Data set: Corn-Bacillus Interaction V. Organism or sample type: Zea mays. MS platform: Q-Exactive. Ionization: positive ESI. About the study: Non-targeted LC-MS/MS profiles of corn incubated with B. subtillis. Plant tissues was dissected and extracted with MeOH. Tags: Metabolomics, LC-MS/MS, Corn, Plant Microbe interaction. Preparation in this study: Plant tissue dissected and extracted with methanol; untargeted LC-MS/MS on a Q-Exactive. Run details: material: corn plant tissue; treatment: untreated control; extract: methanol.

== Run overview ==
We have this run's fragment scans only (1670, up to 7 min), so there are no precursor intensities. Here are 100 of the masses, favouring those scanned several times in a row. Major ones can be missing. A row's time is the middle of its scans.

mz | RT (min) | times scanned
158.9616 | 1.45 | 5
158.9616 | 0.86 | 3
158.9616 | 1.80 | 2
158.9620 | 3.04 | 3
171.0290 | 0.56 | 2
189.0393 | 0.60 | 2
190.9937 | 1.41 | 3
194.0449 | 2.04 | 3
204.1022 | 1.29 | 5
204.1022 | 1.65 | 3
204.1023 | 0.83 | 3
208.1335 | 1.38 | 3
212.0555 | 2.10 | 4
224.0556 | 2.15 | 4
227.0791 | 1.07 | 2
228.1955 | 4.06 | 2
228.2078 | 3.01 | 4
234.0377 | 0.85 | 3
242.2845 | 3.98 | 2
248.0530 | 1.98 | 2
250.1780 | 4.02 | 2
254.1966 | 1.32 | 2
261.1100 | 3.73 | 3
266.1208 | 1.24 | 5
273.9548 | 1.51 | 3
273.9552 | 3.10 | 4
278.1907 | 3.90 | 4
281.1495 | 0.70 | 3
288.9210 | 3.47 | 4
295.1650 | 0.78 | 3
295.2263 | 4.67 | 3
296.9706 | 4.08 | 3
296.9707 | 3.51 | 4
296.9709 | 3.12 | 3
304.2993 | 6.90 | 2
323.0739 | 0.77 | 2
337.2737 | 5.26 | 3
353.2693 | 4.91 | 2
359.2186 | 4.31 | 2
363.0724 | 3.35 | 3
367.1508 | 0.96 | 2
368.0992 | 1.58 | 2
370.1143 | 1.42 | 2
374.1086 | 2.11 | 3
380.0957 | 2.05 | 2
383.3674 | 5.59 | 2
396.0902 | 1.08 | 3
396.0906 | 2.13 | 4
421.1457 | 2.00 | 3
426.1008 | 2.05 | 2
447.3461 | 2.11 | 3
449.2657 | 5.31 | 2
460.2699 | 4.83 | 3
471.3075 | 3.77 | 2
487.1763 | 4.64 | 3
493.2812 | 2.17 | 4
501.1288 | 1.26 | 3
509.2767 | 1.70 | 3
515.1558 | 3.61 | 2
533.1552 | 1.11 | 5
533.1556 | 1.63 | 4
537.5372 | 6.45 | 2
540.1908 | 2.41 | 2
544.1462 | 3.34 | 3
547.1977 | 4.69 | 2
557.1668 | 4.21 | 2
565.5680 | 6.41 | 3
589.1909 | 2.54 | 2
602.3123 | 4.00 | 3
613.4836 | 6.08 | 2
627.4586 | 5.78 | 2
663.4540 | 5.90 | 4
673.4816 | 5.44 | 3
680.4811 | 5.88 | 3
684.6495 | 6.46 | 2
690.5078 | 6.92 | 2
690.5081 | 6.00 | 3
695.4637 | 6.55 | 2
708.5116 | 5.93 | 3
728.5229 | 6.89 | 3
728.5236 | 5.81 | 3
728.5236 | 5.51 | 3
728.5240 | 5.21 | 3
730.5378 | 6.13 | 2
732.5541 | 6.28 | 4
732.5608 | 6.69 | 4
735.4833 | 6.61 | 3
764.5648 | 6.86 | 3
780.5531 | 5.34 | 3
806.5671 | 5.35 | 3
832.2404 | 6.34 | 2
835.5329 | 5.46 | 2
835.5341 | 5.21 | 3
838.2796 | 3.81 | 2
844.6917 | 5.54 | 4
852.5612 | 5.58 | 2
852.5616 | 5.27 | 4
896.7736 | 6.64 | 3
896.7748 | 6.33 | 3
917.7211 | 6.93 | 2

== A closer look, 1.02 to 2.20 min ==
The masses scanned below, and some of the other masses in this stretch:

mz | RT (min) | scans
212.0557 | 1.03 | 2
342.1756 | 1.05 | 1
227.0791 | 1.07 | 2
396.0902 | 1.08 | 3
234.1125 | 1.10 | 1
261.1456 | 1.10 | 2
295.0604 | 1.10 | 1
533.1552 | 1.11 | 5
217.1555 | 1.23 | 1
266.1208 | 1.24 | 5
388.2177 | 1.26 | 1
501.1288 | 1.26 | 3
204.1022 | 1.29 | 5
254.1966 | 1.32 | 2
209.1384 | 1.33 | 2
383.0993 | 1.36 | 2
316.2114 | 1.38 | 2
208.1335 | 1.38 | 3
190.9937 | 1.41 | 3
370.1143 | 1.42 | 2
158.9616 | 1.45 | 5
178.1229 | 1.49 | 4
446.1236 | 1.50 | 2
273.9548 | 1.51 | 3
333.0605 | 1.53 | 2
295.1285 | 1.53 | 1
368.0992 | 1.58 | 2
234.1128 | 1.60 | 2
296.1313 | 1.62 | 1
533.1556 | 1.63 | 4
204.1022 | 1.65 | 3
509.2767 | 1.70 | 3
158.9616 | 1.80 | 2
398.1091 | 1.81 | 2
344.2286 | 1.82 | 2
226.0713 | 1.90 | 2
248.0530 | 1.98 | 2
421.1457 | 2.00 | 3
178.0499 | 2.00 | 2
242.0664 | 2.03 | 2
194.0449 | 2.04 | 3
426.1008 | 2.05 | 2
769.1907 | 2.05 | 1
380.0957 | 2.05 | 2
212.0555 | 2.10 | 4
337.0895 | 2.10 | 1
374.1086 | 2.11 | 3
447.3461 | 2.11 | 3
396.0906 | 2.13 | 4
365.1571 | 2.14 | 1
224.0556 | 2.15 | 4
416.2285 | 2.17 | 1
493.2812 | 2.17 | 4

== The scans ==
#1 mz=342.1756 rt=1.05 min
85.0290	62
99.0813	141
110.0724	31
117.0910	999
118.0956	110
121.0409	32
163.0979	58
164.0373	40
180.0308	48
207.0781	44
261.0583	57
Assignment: C13H28NO9+; most likely C13H24O9 as [M+NH4]+. No structure assigned. Likely class: Fatty Acyls.
Peaks: m/z 85.0290 C4H5O2+ | m/z 99.0813 C6H11O+ | m/z 117.0910 C6H13O2+

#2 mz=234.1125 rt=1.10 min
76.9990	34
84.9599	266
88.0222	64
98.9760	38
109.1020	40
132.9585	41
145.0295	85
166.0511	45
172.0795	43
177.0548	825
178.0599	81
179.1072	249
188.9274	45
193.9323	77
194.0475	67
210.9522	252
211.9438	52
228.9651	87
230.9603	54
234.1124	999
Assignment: Ion formula C13H16NO3+; adduct and structure open.
Peaks: m/z 109.1020 C8H13+ | m/z 145.0295 C9H5O2+ | m/z 177.0548 C10H9O3+ | m/z 179.1072 C11H15O2+ | m/z 234.1124 C13H16NO3+ (precursor)

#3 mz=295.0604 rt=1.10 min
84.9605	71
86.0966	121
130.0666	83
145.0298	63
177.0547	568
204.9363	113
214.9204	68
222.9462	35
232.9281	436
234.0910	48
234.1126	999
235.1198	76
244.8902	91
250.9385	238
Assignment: Likely inorganic or metal-containing ion. This scan alone may not settle the call.

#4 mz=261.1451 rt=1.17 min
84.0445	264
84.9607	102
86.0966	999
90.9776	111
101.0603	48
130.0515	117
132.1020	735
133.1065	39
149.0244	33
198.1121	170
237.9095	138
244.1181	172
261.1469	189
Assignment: gamma-Glutamylleucine, C11H20N2O5, [M+H]+, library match (level 2). SMILES CC(C)CC(NC(=O)CCC(N)C(=O)O)C(=O)O Stereochemistry is not determined. Compound class: Carboxylic acids and derivatives.
Peaks: m/z 84.0445 C4H6NO+ | m/z 86.0966 C5H12N+ | m/z 132.1020 C6H14NO2+ | m/z 198.1121 C10H16NO3+ | m/z 244.1181 C11H18NO5+ | m/z 261.1469 C11H21N2O5+ (precursor)

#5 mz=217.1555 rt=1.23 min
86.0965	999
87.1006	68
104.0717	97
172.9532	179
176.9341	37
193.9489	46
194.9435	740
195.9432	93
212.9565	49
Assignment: C10H21N2O3+; most likely C10H20N2O3 as [M+H]+. No structure assigned. Likely class: Carboxylic acids and derivatives.
Peaks: m/z 86.0965 C5H12N+ | m/z 104.0717 C4H10NO2+

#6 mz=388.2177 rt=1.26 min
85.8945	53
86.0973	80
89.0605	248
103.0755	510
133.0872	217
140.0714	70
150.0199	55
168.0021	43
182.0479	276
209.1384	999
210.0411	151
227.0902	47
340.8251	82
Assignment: C15H34NO10+; most likely C15H30O10 as [M+NH4]+. No structure assigned. Likely class: Organooxygen compounds.
Ranked candidates for C15H30O10 [M+NH4]+: COCCOCCOCCOCCOC1OC(CO)C(O)C(O)C1O (in silico): 22% | none of these: 78%
Peaks: m/z 89.0605 C4H9O2+ | m/z 103.0755 C5H11O2+ | m/z 209.1384 C9H21O5+

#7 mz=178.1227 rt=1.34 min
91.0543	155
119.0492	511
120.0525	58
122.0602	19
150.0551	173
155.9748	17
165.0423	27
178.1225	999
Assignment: Ion formula C11H16NO+; adduct and structure open.
Peaks: m/z 91.0543 C7H7+ | m/z 119.0492 C8H7O+ | m/z 178.1225 C11H16NO+ (precursor)

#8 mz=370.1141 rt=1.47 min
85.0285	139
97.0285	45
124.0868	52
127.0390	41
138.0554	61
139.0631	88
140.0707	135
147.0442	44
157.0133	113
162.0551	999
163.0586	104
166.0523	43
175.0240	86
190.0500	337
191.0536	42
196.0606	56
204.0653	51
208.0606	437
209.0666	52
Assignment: C16H20NO9+; most likely C16H19NO9 as [M+H]+. No structure assigned.
Ranked candidates for C16H19NO9 [M+H]+: 7-hydroxy-2-oxindole-3-acetic acid beta-glucoside, O=C(O)CC1C(=O)Nc2c(OC3OC(CO)C(O)C(O)C3O)cccc21: 14% | none of these: 86%
Peaks: m/z 85.0285 C4H5O2+ | m/z 97.0285 C5H5O2+ | m/z 127.0390 C6H7O3+ | m/z 138.0554 C7H8NO2+ | m/z 140.0707 C7H10NO2+ | m/z 147.0442 C9H7O2+ | m/z 157.0133 C6H5O5+ | m/z 162.0551 C9H8NO2+ | m/z 175.0240 C6H7O6+ | m/z 190.0500 C10H8NO3+ | m/z 196.0606 C9H10NO4+ | m/z 204.0653 C11H10NO3+ | m/z 208.0606 C10H10NO4+

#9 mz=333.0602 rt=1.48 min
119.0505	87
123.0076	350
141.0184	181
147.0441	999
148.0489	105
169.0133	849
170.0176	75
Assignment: C16H13O8+; most likely C16H12O8 as [M+H]+. No structure assigned.
Ranked candidates for C16H12O8 [M+H]+: O=C(O)C=Cc1ccc(OC(=O)c2cc(O)c(O)c(O)c2O)cc1 (in silico): 17% | none of these: 83%
Peaks: m/z 141.0184 C6H5O4+ | m/z 147.0441 C9H7O2+ | m/z 169.0133 C7H5O5+

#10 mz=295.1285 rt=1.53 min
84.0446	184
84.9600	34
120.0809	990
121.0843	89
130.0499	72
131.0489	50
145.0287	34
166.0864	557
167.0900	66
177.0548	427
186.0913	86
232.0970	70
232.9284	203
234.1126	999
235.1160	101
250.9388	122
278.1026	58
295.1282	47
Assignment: [M+H]+ of C14H18N2O5, probably Glutamylphenylalanine, NC(CCC(=O)NC(Cc1ccccc1)C(=O)O)C(=O)O. Likely class: Carboxylic acids and derivatives.
Ranked candidates for C14H18N2O5 [M+H]+: Glutamylphenylalanine, NC(CCC(=O)NC(Cc1ccccc1)C(=O)O)C(=O)O: 72% | none of these: 28%
Peaks: m/z 84.0446 C4H6NO+ | m/z 120.0809 C8H10N+ phenylalanine immonium | m/z 130.0499 C5H8NO3+ from *C(=O)CCC(N)C(=O)O | m/z 131.0489 C9H7O+ | m/z 166.0864 C9H12NO2+ from *NC(Cc1ccccc1)C(=O)O | m/z 177.0548 C10H9O3+ | m/z 186.0913 C12H12NO+ | m/z 232.0970 C13H14NO3+ | m/z 234.1126 C13H16NO3+ | m/z 278.1026 C14H16NO5+ | m/z 295.1282 C14H19N2O5+ (precursor)

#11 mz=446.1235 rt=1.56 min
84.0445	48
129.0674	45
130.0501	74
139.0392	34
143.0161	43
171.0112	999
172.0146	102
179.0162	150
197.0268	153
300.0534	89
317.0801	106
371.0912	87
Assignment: C17H24N3O9S+; most likely C17H23N3O9S as [M+H]+. No structure assigned. Likely class: Carboxylic acids and derivatives.
Ranked candidates for C17H23N3O9S [M+H]+: COc1cc(O)cc(SCC(NC(=O)CCC(N)C(=O)O)C(=O)NCC(=O)O)c1O: 7% | Cc1c(O)cc(O)c(O)c1SCC(NC(=O)CCC(N)C(=O)O)C(=O)NCC(=O)O (in silico): 4% | Cc1cc(O)c(O)c(O)c1SCC(NC(=O)CCC(N)C(=O)O)C(=O)NCC(=O)O (in silico): 4% | Cc1c(SCC(NC(=O)CCC(N)C(=O)O)C(=O)NCC(=O)O)cc(O)c(O)c1O (in silico): 3% | none of these: 82%
Peaks: m/z 84.0445 C4H6NO+ | m/z 130.0501 C5H8NO3+ | m/z 143.0161 C6H7O2S+ | m/z 171.0112 C7H7O3S+ | m/z 179.0162 C9H7O2S+ | m/z 197.0268 C9H9O3S+ | m/z 300.0534 C12H14NO6S+ | m/z 317.0801 C12H17N2O6S+ | m/z 371.0912 C15H19N2O7S+

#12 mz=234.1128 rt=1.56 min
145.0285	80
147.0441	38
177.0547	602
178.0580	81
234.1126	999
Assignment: Ion formula C13H16NO3+; adduct and structure open.
Peaks: m/z 145.0285 C9H5O2+ | m/z 147.0441 C9H7O2+ | m/z 177.0547 C10H9O3+ | m/z 234.1126 C13H16NO3+ (precursor)

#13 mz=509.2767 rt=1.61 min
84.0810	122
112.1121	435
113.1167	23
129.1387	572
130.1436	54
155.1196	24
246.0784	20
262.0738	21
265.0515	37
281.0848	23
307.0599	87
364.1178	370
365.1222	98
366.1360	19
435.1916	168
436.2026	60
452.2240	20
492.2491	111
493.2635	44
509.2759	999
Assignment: C28H37N4O5+; most likely C28H36N4O5 as [M+H]+. No structure assigned.
Peaks: m/z 84.0810 C5H10N+ | m/z 112.1121 C7H14N+ | m/z 129.1387 C7H17N2+ | m/z 307.0599 C18H11O5+ | m/z 364.1178 C21H18NO5+ | m/z 435.1916 C25H27N2O5+ | m/z 492.2491 C28H34N3O5+ | m/z 509.2759 C28H37N4O5+ (precursor)

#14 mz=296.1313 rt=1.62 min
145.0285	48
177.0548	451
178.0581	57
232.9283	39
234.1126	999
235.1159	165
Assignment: C15H22NO3S+; most likely C15H22NO3S as [M]+. No structure assigned.
Ranked candidates for C15H22NO3S [M]+: COc1cc(C=CC(=O)NCCC[S+](C)C)ccc1O (in silico): 23% | none of these: 77%
Peaks: m/z 145.0285 C9H5O2+ | m/z 177.0548 C10H9O3+ | m/z 234.1126 C13H16NO3+

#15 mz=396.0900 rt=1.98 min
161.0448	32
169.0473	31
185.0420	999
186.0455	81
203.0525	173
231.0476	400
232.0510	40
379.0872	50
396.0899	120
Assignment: [M+Na]+ of C15H19NO10; probably DIMBOA + O-Hex, COc1ccc2c(c1)OC(OC1OC(CO)C(O)C(O)C1O)C(=O)N2O or a near isomer.
Peaks: m/z 185.0420 C6H10NaO5+ | m/z 203.0525 C6H12NaO6+ | m/z 231.0476 C7H12NaO7+ | m/z 396.0899 C15H19NNaO10+ (precursor)

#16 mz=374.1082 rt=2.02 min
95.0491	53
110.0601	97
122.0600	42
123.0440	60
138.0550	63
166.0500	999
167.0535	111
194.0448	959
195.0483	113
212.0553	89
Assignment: Comes out with scan 15, and the two masses fit one molecule, C15H19NO10, as [M+Na]+ there and [M+H]+ here. Formula C15H19NO10, ion [M+H]+. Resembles DIMBOA + O-Hex (COc1ccc2c(c1)OC(OC1OC(CO)C(O)C(O)C1O)C(=O)N2O) but not peak for peak; possibly an isomer. Compound class: Organooxygen compounds.
Peaks: m/z 95.0491 C6H7O+ | m/z 110.0601 C6H8NO+ | m/z 122.0600 C7H8NO+ | m/z 138.0550 C7H8NO2+ | m/z 166.0500 C8H8NO3+ | m/z 194.0448 C9H8NO4+ | m/z 212.0553 C9H10NO5+

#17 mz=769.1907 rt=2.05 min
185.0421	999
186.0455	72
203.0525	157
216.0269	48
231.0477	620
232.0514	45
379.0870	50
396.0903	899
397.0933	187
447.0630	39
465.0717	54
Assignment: Appears at about the same time as scan 15, and the two masses fit one molecule, C15H19NO10, as [M+Na]+ there and [2M+Na]+ here. That would make the ion C30H38N2NaO20+.
Peaks: m/z 185.0421 C6H10NaO5+ | m/z 203.0525 C6H12NaO6+ | m/z 216.0269 C9H7NNaO4+ | m/z 231.0477 C7H12NaO7+ | m/z 396.0903 C15H19NNaO10+

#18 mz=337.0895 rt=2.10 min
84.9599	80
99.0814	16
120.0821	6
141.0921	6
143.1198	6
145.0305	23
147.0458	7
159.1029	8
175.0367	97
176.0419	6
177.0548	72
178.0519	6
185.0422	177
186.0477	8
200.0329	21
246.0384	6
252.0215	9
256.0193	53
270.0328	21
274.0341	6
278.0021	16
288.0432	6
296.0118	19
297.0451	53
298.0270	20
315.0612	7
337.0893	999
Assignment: C14H18NaO8+; most likely C14H18O8 as [M+Na]+. No structure assigned.
Peaks: m/z 99.0814 C6H11O+ | m/z 175.0367 C8H8NaO3+ | m/z 177.0548 C10H9O3+ | m/z 185.0422 C6H10NaO5+ | m/z 256.0193 C8H9NaO8+• | m/z 337.0893 C14H18NaO8+ (precursor)

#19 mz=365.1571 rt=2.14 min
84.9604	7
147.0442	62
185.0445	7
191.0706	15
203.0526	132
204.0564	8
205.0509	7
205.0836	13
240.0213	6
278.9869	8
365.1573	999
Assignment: C17H26NaO7+; most likely C17H26O7 as [M+Na]+. No structure assigned.
Ranked candidates for C17H26O7 [M+Na]+: CC(C)(CCc1ccc(O)cc1)OC1OC(CO)C(O)C(O)C1O: 27% | Jasmolone glucoside, CCC=CCC1=C(C)C(OC2OC(CO)C(O)C(O)C2O)CC1=O: 4% | none of these: 69%
Peaks: m/z 147.0442 C9H7O2+ | m/z 185.0445 C8H9O5+ | m/z 191.0706 C11H11O3+ | m/z 203.0526 C6H12NaO6+ | m/z 205.0836 C10H14NaO3+ | m/z 365.1573 C17H26NaO7+ (precursor)

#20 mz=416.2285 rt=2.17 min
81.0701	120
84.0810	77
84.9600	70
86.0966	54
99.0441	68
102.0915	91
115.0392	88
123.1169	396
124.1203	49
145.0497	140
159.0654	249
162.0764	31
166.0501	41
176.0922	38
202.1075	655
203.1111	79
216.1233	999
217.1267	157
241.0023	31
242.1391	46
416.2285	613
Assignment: C20H34NO8+; most likely C20H33NO8 as [M+H]+. No structure assigned.
Peaks: m/z 81.0701 C6H9+ | m/z 84.0810 C5H10N+ | m/z 86.0966 C5H12N+ | m/z 99.0441 C5H7O2+ | m/z 102.0915 C5H12NO+ | m/z 115.0392 C5H7O3+ | m/z 123.1169 C9H15+ | m/z 145.0497 C6H9O4+ | m/z 159.0654 C7H11O4+ | m/z 166.0501 C8H8NO3+ | m/z 202.1075 C9H16NO4+ | m/z 216.1233 C10H18NO4+ | m/z 242.1391 C12H20NO4+ | m/z 416.2285 C20H34NO8+ (precursor)

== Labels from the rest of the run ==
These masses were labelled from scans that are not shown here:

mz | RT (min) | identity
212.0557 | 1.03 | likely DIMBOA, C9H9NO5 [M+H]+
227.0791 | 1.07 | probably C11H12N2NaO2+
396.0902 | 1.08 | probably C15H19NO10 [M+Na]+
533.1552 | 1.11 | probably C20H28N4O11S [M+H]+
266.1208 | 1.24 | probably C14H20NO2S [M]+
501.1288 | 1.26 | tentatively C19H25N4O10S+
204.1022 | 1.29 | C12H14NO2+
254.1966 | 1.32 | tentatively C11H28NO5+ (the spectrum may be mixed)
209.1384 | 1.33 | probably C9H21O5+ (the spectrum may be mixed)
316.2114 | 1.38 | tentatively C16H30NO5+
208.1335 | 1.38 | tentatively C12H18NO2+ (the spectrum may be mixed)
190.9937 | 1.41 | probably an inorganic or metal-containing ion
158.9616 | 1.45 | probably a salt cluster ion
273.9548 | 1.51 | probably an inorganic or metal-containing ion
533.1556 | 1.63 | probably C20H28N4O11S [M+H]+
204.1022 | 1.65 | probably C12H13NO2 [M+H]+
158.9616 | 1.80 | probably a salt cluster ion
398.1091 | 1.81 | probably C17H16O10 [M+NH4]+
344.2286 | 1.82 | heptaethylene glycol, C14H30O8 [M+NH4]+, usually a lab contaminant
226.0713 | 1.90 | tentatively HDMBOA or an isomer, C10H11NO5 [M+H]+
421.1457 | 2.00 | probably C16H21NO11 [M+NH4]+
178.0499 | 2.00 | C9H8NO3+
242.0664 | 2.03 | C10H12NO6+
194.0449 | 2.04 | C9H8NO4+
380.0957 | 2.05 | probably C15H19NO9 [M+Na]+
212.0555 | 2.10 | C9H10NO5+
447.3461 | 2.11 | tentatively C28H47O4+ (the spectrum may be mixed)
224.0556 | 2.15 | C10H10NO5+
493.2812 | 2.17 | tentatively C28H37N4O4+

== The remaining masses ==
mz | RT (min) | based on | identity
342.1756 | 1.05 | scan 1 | probably C13H24O9 [M+NH4]+
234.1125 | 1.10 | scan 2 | C13H16NO3+
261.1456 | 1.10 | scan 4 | putatively gamma-Glutamylleucine or an isomer, C11H20N2O5 [M+H]+
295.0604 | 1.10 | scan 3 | probably an inorganic or metal-containing ion
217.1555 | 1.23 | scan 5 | probably C10H20N2O3 [M+H]+
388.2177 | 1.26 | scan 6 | probably C15H30O10 [M+NH4]+
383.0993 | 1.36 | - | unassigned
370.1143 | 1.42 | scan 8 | probably C16H19NO9 [M+H]+
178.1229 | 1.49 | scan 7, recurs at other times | C11H16NO+ (perhaps background, or a peak's tail)
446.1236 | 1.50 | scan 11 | probably C17H23N3O9S [M+H]+
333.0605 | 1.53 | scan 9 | probably C16H12O8 [M+H]+
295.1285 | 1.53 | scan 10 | likely Glutamylphenylalanine, C14H18N2O5 [M+H]+
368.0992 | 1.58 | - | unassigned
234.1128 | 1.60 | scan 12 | C13H16NO3+
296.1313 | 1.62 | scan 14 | probably C15H22NO3S [M]+
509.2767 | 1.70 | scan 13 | probably C28H36N4O5 [M+H]+
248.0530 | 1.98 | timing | probably [M+Na]+ of the molecule that gives 226.0713 (tentatively HDMBOA or an isomer)
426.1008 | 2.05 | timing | probably [M+Na]+ of the molecule that gives 421.1457 (C16H21NO11)
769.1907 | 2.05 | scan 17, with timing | probably [2M+Na]+ of the molecule that gives 396.0906 (likely DIMBOA + O-Hex or an isomer)
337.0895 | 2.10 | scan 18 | probably C14H18O8 [M+Na]+
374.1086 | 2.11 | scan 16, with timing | probably [M+H]+ of the molecule that gives 396.0906 (likely DIMBOA + O-Hex or an isomer)
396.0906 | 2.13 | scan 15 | likely DIMBOA + O-Hex or an isomer, C15H19NO10 [M+Na]+
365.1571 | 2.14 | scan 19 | probably C17H26O7 [M+Na]+
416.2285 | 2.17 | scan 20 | probably C20H33NO8 [M+H]+

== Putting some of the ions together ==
- At 1.90 min, 2 masses probably come from one molecule, tentatively HDMBOA or an isomer (C10H11NO5): 226.0713 [M+H]+ and 248.0530 [M+Na]+.
- At 2.00 min, 2 masses probably come from one molecule, C16H21NO11: 421.1457 [M+NH4]+ and 426.1008 [M+Na]+.
- At 2.13 min, 3 masses probably come from one molecule, likely DIMBOA + O-Hex or an isomer (C15H19NO10): 396.0906 [M+Na]+, 374.1086 [M+H]+ and 769.1907 [2M+Na]+.